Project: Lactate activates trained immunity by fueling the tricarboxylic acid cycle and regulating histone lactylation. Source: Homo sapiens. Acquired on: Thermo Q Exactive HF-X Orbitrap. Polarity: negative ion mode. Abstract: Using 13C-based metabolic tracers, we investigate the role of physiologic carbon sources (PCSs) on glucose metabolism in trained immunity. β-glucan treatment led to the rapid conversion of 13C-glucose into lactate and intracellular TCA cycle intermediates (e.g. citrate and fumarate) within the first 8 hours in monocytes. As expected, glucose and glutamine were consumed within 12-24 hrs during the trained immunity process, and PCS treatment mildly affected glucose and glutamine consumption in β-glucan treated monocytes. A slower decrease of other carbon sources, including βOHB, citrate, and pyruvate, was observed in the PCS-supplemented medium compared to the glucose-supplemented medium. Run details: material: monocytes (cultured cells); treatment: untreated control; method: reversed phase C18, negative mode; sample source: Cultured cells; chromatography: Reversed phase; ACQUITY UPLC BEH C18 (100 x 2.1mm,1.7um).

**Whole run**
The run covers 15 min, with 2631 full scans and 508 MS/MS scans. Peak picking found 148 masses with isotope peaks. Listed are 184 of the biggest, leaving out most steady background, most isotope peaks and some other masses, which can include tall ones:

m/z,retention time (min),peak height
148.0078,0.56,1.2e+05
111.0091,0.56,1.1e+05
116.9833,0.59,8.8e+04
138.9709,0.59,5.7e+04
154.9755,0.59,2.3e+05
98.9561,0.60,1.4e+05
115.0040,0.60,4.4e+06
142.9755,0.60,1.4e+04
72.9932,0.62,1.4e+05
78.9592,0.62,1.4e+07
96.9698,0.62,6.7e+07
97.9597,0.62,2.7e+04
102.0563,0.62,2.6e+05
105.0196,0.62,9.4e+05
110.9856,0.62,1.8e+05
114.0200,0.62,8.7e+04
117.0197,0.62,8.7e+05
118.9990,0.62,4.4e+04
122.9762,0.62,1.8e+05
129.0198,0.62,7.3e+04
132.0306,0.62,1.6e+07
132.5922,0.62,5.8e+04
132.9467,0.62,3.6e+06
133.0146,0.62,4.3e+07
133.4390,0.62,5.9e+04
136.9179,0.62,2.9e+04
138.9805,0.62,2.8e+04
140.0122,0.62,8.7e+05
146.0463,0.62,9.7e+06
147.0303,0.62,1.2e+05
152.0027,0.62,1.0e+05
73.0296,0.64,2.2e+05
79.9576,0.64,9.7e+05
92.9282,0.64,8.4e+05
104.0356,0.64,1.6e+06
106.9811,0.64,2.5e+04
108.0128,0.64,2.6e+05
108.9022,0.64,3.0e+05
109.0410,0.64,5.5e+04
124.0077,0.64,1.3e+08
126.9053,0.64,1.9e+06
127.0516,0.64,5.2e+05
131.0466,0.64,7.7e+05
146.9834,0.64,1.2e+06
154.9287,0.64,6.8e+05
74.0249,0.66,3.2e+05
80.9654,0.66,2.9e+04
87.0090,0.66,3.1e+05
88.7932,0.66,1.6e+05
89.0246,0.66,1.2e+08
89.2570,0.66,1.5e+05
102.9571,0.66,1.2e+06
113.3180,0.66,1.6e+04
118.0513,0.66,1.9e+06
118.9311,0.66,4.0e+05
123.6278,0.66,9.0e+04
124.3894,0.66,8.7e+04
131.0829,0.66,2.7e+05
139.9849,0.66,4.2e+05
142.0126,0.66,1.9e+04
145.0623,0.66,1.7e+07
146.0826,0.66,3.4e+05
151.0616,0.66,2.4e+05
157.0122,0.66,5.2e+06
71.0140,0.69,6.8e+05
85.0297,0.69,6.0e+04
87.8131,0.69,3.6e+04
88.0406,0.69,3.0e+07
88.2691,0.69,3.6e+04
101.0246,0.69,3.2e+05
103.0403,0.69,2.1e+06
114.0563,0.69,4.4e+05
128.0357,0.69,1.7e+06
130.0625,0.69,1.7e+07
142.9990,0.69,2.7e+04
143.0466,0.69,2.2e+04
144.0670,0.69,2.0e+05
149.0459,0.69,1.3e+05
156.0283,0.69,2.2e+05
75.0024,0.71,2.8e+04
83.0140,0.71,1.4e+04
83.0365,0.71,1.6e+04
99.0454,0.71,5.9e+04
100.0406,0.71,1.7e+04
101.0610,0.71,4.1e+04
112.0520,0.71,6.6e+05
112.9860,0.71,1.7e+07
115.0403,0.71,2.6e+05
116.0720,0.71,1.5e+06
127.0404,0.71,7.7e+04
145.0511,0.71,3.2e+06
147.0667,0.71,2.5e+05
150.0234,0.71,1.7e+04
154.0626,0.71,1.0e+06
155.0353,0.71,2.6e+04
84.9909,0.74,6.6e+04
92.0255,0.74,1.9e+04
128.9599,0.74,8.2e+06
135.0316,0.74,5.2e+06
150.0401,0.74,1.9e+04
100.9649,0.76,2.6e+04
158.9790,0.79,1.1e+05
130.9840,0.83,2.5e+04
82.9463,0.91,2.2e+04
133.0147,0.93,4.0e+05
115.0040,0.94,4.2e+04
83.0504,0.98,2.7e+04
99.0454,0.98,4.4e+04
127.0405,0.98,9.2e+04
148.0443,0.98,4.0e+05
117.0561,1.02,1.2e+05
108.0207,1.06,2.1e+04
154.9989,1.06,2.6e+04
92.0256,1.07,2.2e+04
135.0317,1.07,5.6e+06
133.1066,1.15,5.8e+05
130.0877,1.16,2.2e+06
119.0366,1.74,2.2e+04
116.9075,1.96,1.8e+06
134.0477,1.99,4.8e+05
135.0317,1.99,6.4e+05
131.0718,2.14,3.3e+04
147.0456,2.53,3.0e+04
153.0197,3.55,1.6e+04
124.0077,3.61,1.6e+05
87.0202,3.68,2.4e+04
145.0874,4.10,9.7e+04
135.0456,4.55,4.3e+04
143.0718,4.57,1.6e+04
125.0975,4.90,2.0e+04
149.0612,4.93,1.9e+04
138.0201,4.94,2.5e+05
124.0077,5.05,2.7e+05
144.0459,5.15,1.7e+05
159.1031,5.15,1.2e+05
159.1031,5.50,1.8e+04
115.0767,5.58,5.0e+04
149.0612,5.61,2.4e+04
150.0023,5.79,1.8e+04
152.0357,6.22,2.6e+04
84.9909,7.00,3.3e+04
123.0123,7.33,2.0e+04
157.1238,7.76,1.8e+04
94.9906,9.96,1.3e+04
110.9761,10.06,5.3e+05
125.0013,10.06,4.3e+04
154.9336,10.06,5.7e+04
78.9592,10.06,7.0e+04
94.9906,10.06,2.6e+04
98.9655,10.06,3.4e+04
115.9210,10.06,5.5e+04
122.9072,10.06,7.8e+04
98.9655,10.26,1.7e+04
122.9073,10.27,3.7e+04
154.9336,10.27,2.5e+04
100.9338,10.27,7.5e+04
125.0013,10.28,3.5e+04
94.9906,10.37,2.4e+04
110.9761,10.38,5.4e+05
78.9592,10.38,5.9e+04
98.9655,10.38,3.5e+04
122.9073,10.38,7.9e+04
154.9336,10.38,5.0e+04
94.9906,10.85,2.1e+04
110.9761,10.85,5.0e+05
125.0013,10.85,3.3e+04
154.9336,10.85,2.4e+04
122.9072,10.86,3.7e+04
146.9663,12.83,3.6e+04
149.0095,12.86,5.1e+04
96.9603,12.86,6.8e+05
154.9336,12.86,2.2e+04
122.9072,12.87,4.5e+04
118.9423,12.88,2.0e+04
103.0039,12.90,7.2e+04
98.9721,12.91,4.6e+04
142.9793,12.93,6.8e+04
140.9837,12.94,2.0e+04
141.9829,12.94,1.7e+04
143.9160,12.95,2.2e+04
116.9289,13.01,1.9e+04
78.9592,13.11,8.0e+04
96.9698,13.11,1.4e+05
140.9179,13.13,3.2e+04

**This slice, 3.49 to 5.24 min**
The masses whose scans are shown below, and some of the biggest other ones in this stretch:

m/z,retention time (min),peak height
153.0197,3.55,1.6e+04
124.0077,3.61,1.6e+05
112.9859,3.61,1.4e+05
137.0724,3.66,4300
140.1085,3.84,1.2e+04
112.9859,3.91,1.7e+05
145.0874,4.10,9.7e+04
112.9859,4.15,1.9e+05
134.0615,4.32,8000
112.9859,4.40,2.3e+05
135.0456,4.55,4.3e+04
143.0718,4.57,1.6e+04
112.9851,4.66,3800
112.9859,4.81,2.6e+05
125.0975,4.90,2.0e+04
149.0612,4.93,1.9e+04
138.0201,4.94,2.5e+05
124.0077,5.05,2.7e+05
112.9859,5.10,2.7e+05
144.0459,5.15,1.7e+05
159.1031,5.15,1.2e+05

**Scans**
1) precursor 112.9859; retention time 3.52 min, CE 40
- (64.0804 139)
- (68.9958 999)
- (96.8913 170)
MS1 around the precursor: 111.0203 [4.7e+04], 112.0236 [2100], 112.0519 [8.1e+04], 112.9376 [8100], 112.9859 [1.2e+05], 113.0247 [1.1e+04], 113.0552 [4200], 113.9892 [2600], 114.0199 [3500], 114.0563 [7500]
Tentatively Trifluoroacetic acid, O=C(O)C(F)(F)F (C2HF3O2, [M-H]-). Confidence 0.60. Likely class: Carboxylic acids and derivatives.
Peak assignments:
  m/z 68.9958 CF3- (CO2 lost)
Structure candidates for C2HF3O2 [M-H]-, most likely first:
  Trifluoroacetic acid, O=C(O)C(F)(F)F: 60%
  2,2-difluoro-2-hydroxyacetyl fluoride, O=C(F)C(O)(F)F: 9%
  3,3,4-trifluorodioxetane, FC1OOC1(F)F: 4%
  other: 27%

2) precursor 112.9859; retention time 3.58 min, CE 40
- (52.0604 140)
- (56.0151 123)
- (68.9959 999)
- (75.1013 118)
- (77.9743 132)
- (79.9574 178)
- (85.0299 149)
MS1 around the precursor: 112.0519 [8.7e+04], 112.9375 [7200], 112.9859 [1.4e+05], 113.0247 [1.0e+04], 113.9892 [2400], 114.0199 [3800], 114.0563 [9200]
C2F3O2-; most likely C2HF3O2 as [M-H]-. No structure assigned. Confidence 0.95.
Peak assignments:
  m/z 68.9959 CF3- (CO2 lost)
Structure candidates for C2HF3O2 [M-H]-, most likely first:
  Trifluoroacetic acid, O=C(O)C(F)(F)F: 30%
  2,2-difluoro-2-hydroxyacetyl fluoride, O=C(F)C(O)(F)F: 6%
  other: 64%

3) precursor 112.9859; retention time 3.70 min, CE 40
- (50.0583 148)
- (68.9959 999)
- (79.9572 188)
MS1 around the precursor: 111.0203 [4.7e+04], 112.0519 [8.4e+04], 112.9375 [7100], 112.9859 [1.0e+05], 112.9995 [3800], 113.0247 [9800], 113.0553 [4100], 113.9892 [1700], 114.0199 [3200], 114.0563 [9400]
C2F3O2-; most likely C2HF3O2 as [M-H]-. No structure assigned. Confidence 0.97. Likely class: Carboxylic acids and derivatives.
Peak assignments:
  m/z 68.9959 CF3- (CO2 lost)
Structure candidates for C2HF3O2 [M-H]-, most likely first:
  Trifluoroacetic acid, O=C(O)C(F)(F)F: 28%
  2,2-difluoro-2-hydroxyacetyl fluoride, O=C(F)C(O)(F)F: 4%
  other: 68%

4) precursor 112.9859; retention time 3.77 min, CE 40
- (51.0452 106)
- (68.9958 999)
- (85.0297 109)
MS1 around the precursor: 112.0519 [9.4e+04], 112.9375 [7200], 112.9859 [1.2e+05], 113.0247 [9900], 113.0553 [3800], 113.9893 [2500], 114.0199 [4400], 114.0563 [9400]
C2F3O2-; most likely C2HF3O2 as [M-H]-. No structure assigned. Confidence 0.96.
Peak assignments:
  m/z 68.9958 CF3- (CO2 lost)
Structure candidates for C2HF3O2 [M-H]-, most likely first:
  Trifluoroacetic acid, O=C(O)C(F)(F)F: 29%
  2,2-difluoro-2-hydroxyacetyl fluoride, O=C(F)C(O)(F)F: 4%
  other: 67%

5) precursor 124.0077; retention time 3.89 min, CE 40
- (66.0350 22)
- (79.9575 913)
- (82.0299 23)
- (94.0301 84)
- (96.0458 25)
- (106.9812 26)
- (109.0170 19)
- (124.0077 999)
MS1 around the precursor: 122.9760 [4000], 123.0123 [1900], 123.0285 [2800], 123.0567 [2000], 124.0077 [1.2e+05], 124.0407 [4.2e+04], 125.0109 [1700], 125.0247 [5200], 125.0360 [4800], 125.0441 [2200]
[M-H]- of C2H7NO3S: Taurine, NCCS(=O)(=O)O, or an isomer much like it. Confidence 0.94. Likely class: Organic sulfonic acids and derivatives.
Structure candidates for C2H7NO3S [M-H]-, most likely first:
  Taurine, NCCS(=O)(=O)O: 48%
  other: 52%

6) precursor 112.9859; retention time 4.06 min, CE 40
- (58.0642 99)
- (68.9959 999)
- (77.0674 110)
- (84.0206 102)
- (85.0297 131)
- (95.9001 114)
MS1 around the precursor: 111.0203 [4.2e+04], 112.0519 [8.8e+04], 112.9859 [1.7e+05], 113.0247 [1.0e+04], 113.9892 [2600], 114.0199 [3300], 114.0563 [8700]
Tentatively Trifluoroacetic acid, O=C(O)C(F)(F)F (C2HF3O2, [M-H]-). Confidence 0.51. Likely class: Carboxylic acids and derivatives.
Peak assignments:
  m/z 68.9959 CF3- (CO2 lost)
Structure candidates for C2HF3O2 [M-H]-, most likely first:
  Trifluoroacetic acid, O=C(O)C(F)(F)F: 51%
  2,2-difluoro-2-hydroxyacetyl fluoride, O=C(F)C(O)(F)F: 9%
  3,3,4-trifluorodioxetane, FC1OOC1(F)F: 4%
  other: 36%

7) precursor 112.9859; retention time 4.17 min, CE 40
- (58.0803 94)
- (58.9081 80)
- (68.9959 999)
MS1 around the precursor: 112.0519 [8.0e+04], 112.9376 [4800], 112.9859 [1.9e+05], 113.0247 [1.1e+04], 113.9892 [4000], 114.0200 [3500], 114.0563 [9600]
C2F3O2-; most likely C2HF3O2 as [M-H]-. No structure assigned. Confidence 0.98. Likely class: Carboxylic acids and derivatives.
Peak assignments:
  m/z 68.9959 CF3- (CO2 lost)
Structure candidates for C2HF3O2 [M-H]-, most likely first:
  Trifluoroacetic acid, O=C(O)C(F)(F)F: 30%
  2,2-difluoro-2-hydroxyacetyl fluoride, O=C(F)C(O)(F)F: 5%
  other: 65%

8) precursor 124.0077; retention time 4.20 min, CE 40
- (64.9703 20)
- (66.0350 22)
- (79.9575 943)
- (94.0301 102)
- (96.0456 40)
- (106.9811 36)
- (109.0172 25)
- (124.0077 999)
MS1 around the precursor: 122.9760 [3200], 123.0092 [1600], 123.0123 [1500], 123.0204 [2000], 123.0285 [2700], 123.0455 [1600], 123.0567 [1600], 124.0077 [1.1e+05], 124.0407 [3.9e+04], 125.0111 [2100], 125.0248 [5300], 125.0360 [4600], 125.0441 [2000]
[M-H]- of C2H7NO3S: Taurine, NCCS(=O)(=O)O, or an isomer much like it. Confidence 0.94.
Structure candidates for C2H7NO3S [M-H]-, most likely first:
  Taurine, NCCS(=O)(=O)O: 47%
  other: 53%

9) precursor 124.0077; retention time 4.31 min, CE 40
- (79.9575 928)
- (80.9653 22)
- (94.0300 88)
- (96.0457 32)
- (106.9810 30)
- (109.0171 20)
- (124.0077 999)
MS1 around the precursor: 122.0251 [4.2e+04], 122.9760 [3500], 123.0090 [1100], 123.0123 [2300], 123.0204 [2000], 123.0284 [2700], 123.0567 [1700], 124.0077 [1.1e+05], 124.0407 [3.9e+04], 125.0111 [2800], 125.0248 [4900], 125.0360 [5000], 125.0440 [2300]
[M-H]- of C2H7NO3S: Taurine, NCCS(=O)(=O)O, or an isomer much like it. Confidence 0.94. Likely class: Organic sulfonic acids and derivatives.
Structure candidates for C2H7NO3S [M-H]-, most likely first:
  Taurine, NCCS(=O)(=O)O: 48%
  other: 52%

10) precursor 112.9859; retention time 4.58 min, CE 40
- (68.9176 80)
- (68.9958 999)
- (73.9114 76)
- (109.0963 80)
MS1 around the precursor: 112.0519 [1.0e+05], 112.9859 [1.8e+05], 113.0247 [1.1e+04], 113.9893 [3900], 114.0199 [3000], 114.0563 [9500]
C2F3O2-; most likely C2HF3O2 as [M-H]-. No structure assigned. Confidence 0.97. Likely class: Carboxylic acids and derivatives.
Peak assignments:
  m/z 68.9958 CF3- (CO2 lost)
Structure candidates for C2HF3O2 [M-H]-, most likely first:
  Trifluoroacetic acid, O=C(O)C(F)(F)F: 30%
  2,2-difluoro-2-hydroxyacetyl fluoride, O=C(F)C(O)(F)F: 5%
  other: 65%

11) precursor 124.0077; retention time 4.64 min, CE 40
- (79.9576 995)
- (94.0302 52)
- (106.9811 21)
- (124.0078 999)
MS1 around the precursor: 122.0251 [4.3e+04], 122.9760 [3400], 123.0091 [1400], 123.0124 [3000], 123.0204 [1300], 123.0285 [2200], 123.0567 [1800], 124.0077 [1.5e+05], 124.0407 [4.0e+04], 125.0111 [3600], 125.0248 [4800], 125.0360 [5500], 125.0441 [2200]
[M-H]- of C2H7NO3S: Taurine, NCCS(=O)(=O)O, or an isomer much like it. Confidence 0.96. Likely class: Organic sulfonic acids and derivatives.
Structure candidates for C2H7NO3S [M-H]-, most likely first:
  Taurine, NCCS(=O)(=O)O: 48%
  other: 52%

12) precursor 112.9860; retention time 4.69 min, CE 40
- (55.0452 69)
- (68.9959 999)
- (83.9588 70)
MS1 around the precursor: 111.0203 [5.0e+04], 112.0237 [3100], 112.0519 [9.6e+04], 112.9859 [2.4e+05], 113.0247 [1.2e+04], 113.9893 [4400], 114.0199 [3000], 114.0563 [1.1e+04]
C2F3O2-; most likely C2HF3O2 as [M-H]-. No structure assigned. Confidence 0.97. Likely class: Carboxylic acids and derivatives.
Peak assignments:
  m/z 68.9959 CF3- (CO2 lost)
Structure candidates for C2HF3O2 [M-H]-, most likely first:
  Trifluoroacetic acid, O=C(O)C(F)(F)F: 47%
  2,2-difluoro-2-hydroxyacetyl fluoride, O=C(F)C(O)(F)F: 5%
  3,3,4-trifluorodioxetane, FC1OOC1(F)F: 3%
  other: 45%

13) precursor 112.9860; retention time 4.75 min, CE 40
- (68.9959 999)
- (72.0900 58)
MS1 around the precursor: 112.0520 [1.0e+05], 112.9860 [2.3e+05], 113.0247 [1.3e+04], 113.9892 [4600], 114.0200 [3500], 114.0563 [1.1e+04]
C2F3O2-; most likely C2HF3O2 as [M-H]-. No structure assigned. Confidence 0.98.
Peak assignments:
  m/z 68.9959 CF3- (CO2 lost)
Structure candidates for C2HF3O2 [M-H]-, most likely first:
  Trifluoroacetic acid, O=C(O)C(F)(F)F: 47%
  2,2-difluoro-2-hydroxyacetyl fluoride, O=C(F)C(O)(F)F: 8%
  other: 45%

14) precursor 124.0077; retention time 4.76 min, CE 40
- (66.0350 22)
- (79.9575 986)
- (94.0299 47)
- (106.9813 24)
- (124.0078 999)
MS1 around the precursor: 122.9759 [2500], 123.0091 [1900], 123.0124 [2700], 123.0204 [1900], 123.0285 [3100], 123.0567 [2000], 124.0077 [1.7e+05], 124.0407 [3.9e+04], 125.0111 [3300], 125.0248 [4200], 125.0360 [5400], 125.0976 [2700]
[M-H]- of C2H7NO3S: Taurine, NCCS(=O)(=O)O, or an isomer much like it. Confidence 0.96. Likely class: Organic sulfonic acids and derivatives.
Structure candidates for C2H7NO3S [M-H]-, most likely first:
  Taurine, NCCS(=O)(=O)O: 48%
  other: 52%

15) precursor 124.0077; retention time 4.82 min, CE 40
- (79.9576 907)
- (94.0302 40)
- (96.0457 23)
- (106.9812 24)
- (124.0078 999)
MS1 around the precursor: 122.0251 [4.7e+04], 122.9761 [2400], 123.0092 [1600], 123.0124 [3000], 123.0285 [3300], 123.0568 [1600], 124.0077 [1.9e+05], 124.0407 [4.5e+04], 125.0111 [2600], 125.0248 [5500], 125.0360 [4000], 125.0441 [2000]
[M-H]- of C2H7NO3S: Taurine, NCCS(=O)(=O)O, or an isomer much like it. Confidence 0.96. Likely class: Organic sulfonic acids and derivatives.
Structure candidates for C2H7NO3S [M-H]-, most likely first:
  Taurine, NCCS(=O)(=O)O: 48%
  other: 52%

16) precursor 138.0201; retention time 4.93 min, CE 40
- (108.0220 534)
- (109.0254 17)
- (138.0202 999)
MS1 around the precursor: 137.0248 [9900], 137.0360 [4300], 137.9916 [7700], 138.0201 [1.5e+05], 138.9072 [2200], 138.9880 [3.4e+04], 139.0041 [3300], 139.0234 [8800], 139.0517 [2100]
Composition C6H4NO3-; not identified further. A better scan would help confirm this.

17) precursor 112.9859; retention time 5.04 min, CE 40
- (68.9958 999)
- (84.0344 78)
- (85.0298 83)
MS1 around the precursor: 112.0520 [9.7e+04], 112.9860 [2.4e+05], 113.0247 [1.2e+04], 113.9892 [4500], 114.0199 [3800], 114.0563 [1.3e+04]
C2F3O2-; most likely C2HF3O2 as [M-H]-. No structure assigned. Confidence 0.99.
Peak assignments:
  m/z 68.9958 CF3- (CO2 lost)
Structure candidates for C2HF3O2 [M-H]-, most likely first:
  Trifluoroacetic acid, O=C(O)C(F)(F)F: 46%
  other: 54%

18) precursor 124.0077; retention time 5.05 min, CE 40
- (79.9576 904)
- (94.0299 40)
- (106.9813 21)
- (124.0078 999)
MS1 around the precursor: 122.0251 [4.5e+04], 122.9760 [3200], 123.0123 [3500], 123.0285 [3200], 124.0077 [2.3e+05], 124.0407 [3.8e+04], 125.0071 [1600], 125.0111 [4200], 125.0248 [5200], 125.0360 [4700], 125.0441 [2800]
Tentatively Taurine, NCCS(=O)(=O)O (C2H7NO3S, [M-H]-). Confidence 0.69. Likely class: Organic sulfonic acids and derivatives.
Structure candidates for C2H7NO3S [M-H]-, most likely first:
  Taurine, NCCS(=O)(=O)O: 69%
  other: 31%

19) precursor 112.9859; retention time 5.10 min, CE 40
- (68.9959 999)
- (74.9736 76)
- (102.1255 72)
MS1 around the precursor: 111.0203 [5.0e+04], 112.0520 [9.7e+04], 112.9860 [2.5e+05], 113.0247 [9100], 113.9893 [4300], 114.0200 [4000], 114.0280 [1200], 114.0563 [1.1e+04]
C2F3O2-; most likely C2HF3O2 as [M-H]-. No structure assigned. Confidence 0.98. Likely class: Carboxylic acids and derivatives.
Peak assignments:
  m/z 68.9959 CF3- (CO2 lost)
Structure candidates for C2HF3O2 [M-H]-, most likely first:
  Trifluoroacetic acid, O=C(O)C(F)(F)F: 47%
  2,2-difluoro-2-hydroxyacetyl fluoride, O=C(F)C(O)(F)F: 7%
  3,3,4-trifluorodioxetane, FC1OOC1(F)F: 3%
  other: 43%

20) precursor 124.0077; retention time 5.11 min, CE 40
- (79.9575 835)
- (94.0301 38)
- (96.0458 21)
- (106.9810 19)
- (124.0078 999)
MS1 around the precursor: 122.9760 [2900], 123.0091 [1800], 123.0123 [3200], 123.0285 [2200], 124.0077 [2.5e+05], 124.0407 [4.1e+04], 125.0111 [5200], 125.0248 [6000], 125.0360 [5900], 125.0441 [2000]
[M-H]- of C2H7NO3S: Taurine, NCCS(=O)(=O)O, or an isomer much like it. Confidence 0.96. Likely class: Organic sulfonic acids and derivatives.
Structure candidates for C2H7NO3S [M-H]-, most likely first:
  Taurine, NCCS(=O)(=O)O: 48%
  other: 52%

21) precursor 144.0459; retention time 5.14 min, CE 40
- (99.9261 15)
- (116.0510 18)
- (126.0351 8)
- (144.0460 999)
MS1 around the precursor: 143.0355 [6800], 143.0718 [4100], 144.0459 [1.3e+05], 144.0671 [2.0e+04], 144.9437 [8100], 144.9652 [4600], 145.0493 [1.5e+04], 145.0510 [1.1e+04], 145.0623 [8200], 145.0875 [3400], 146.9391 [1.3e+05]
C9H6NO-; most likely C9H7NO as [M-H]-. No structure assigned. Confidence 0.87.
Peak assignments:
  m/z 116.0510 C8H6N- (CO lost)
  m/z 144.0460 precursor
Structure candidates for C9H7NO [M-H]-, most likely first:
  Indole-3-carboxaldehyde, O=Cc1c[nH]c2ccccc12: 31%
  2-Hydroxyquinoline, O=c1ccc2ccccc2[nH]1: 4%
  Benzoylacetonitrile, N#CCC(=O)c1ccccc1: 3%
  Isoquinoline N-oxide, [O-][n+]1ccc2ccccc2c1: 3%
  other: 59%

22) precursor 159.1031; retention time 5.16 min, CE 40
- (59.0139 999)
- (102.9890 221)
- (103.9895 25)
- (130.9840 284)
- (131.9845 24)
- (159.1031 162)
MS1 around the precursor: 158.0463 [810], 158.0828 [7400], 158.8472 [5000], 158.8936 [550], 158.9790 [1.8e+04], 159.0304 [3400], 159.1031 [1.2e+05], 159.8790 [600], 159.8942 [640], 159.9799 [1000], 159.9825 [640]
C8H15O3-; most likely C8H16O3 as [M-H]-. No structure assigned. Confidence 0.88.
Peak assignments:
  m/z 59.0139 C2H3O2-
  m/z 159.1031 precursor
Structure candidates for C8H16O3 [M-H]-, most likely first:
  3-Hydroxyoctanoic acid, CCCCCC(O)CC(=O)O: 29%
  3-hydroxy-isoheptanoic acid, CC(C)CCC(O)CC(=O)O: 12%
  other: 59%

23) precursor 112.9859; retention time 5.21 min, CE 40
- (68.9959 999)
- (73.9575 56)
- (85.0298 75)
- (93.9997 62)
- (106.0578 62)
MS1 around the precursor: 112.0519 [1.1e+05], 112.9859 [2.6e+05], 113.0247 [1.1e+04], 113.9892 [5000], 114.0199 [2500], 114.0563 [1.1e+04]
Tentatively Trifluoroacetic acid, O=C(O)C(F)(F)F (C2HF3O2, [M-H]-). Confidence 0.60.
Peak assignments:
  m/z 68.9959 CF3- (CO2 lost)
Structure candidates for C2HF3O2 [M-H]-, most likely first:
  Trifluoroacetic acid, O=C(O)C(F)(F)F: 60%
  2,2-difluoro-2-hydroxyacetyl fluoride, O=C(F)C(O)(F)F: 8%
  3,3,4-trifluorodioxetane, FC1OOC1(F)F: 4%
  other: 28%

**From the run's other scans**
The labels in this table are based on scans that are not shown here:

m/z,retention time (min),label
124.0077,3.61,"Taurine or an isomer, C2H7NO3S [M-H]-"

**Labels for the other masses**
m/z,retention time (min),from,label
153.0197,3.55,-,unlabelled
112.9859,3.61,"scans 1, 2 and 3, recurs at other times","tentatively Trifluoroacetic acid, C2HF3O2 [M-H]-, usually a lab contaminant (perhaps background, or a peak's tail)"
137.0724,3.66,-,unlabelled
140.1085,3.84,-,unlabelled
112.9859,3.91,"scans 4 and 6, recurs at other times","tentatively Trifluoroacetic acid, C2HF3O2 [M-H]-, usually a lab contaminant (perhaps background, or a peak's tail)"
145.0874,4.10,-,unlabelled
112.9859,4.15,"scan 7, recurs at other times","probably C2HF3O2 [M-H]- (perhaps background, or a peak's tail)"
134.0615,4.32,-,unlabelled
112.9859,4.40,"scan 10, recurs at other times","probably C2HF3O2 [M-H]- (perhaps background, or a peak's tail)"
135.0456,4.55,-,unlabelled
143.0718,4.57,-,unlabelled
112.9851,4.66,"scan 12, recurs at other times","probably C2HF3O2 [M-H]- (perhaps background, or a peak's tail)"
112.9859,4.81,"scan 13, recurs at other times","probably C2HF3O2 [M-H]- (perhaps background, or a peak's tail)"
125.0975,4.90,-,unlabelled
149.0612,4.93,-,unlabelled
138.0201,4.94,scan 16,probably C6H4NO3-
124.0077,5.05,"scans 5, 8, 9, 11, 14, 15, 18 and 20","Taurine or an isomer, C2H7NO3S [M-H]-"
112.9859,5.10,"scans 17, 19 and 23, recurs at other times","tentatively Trifluoroacetic acid, C2HF3O2 [M-H]-, usually a lab contaminant (perhaps background, or a peak's tail)"
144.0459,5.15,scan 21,probably C9H7NO [M-H]-
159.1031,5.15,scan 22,probably C8H16O3 [M-H]-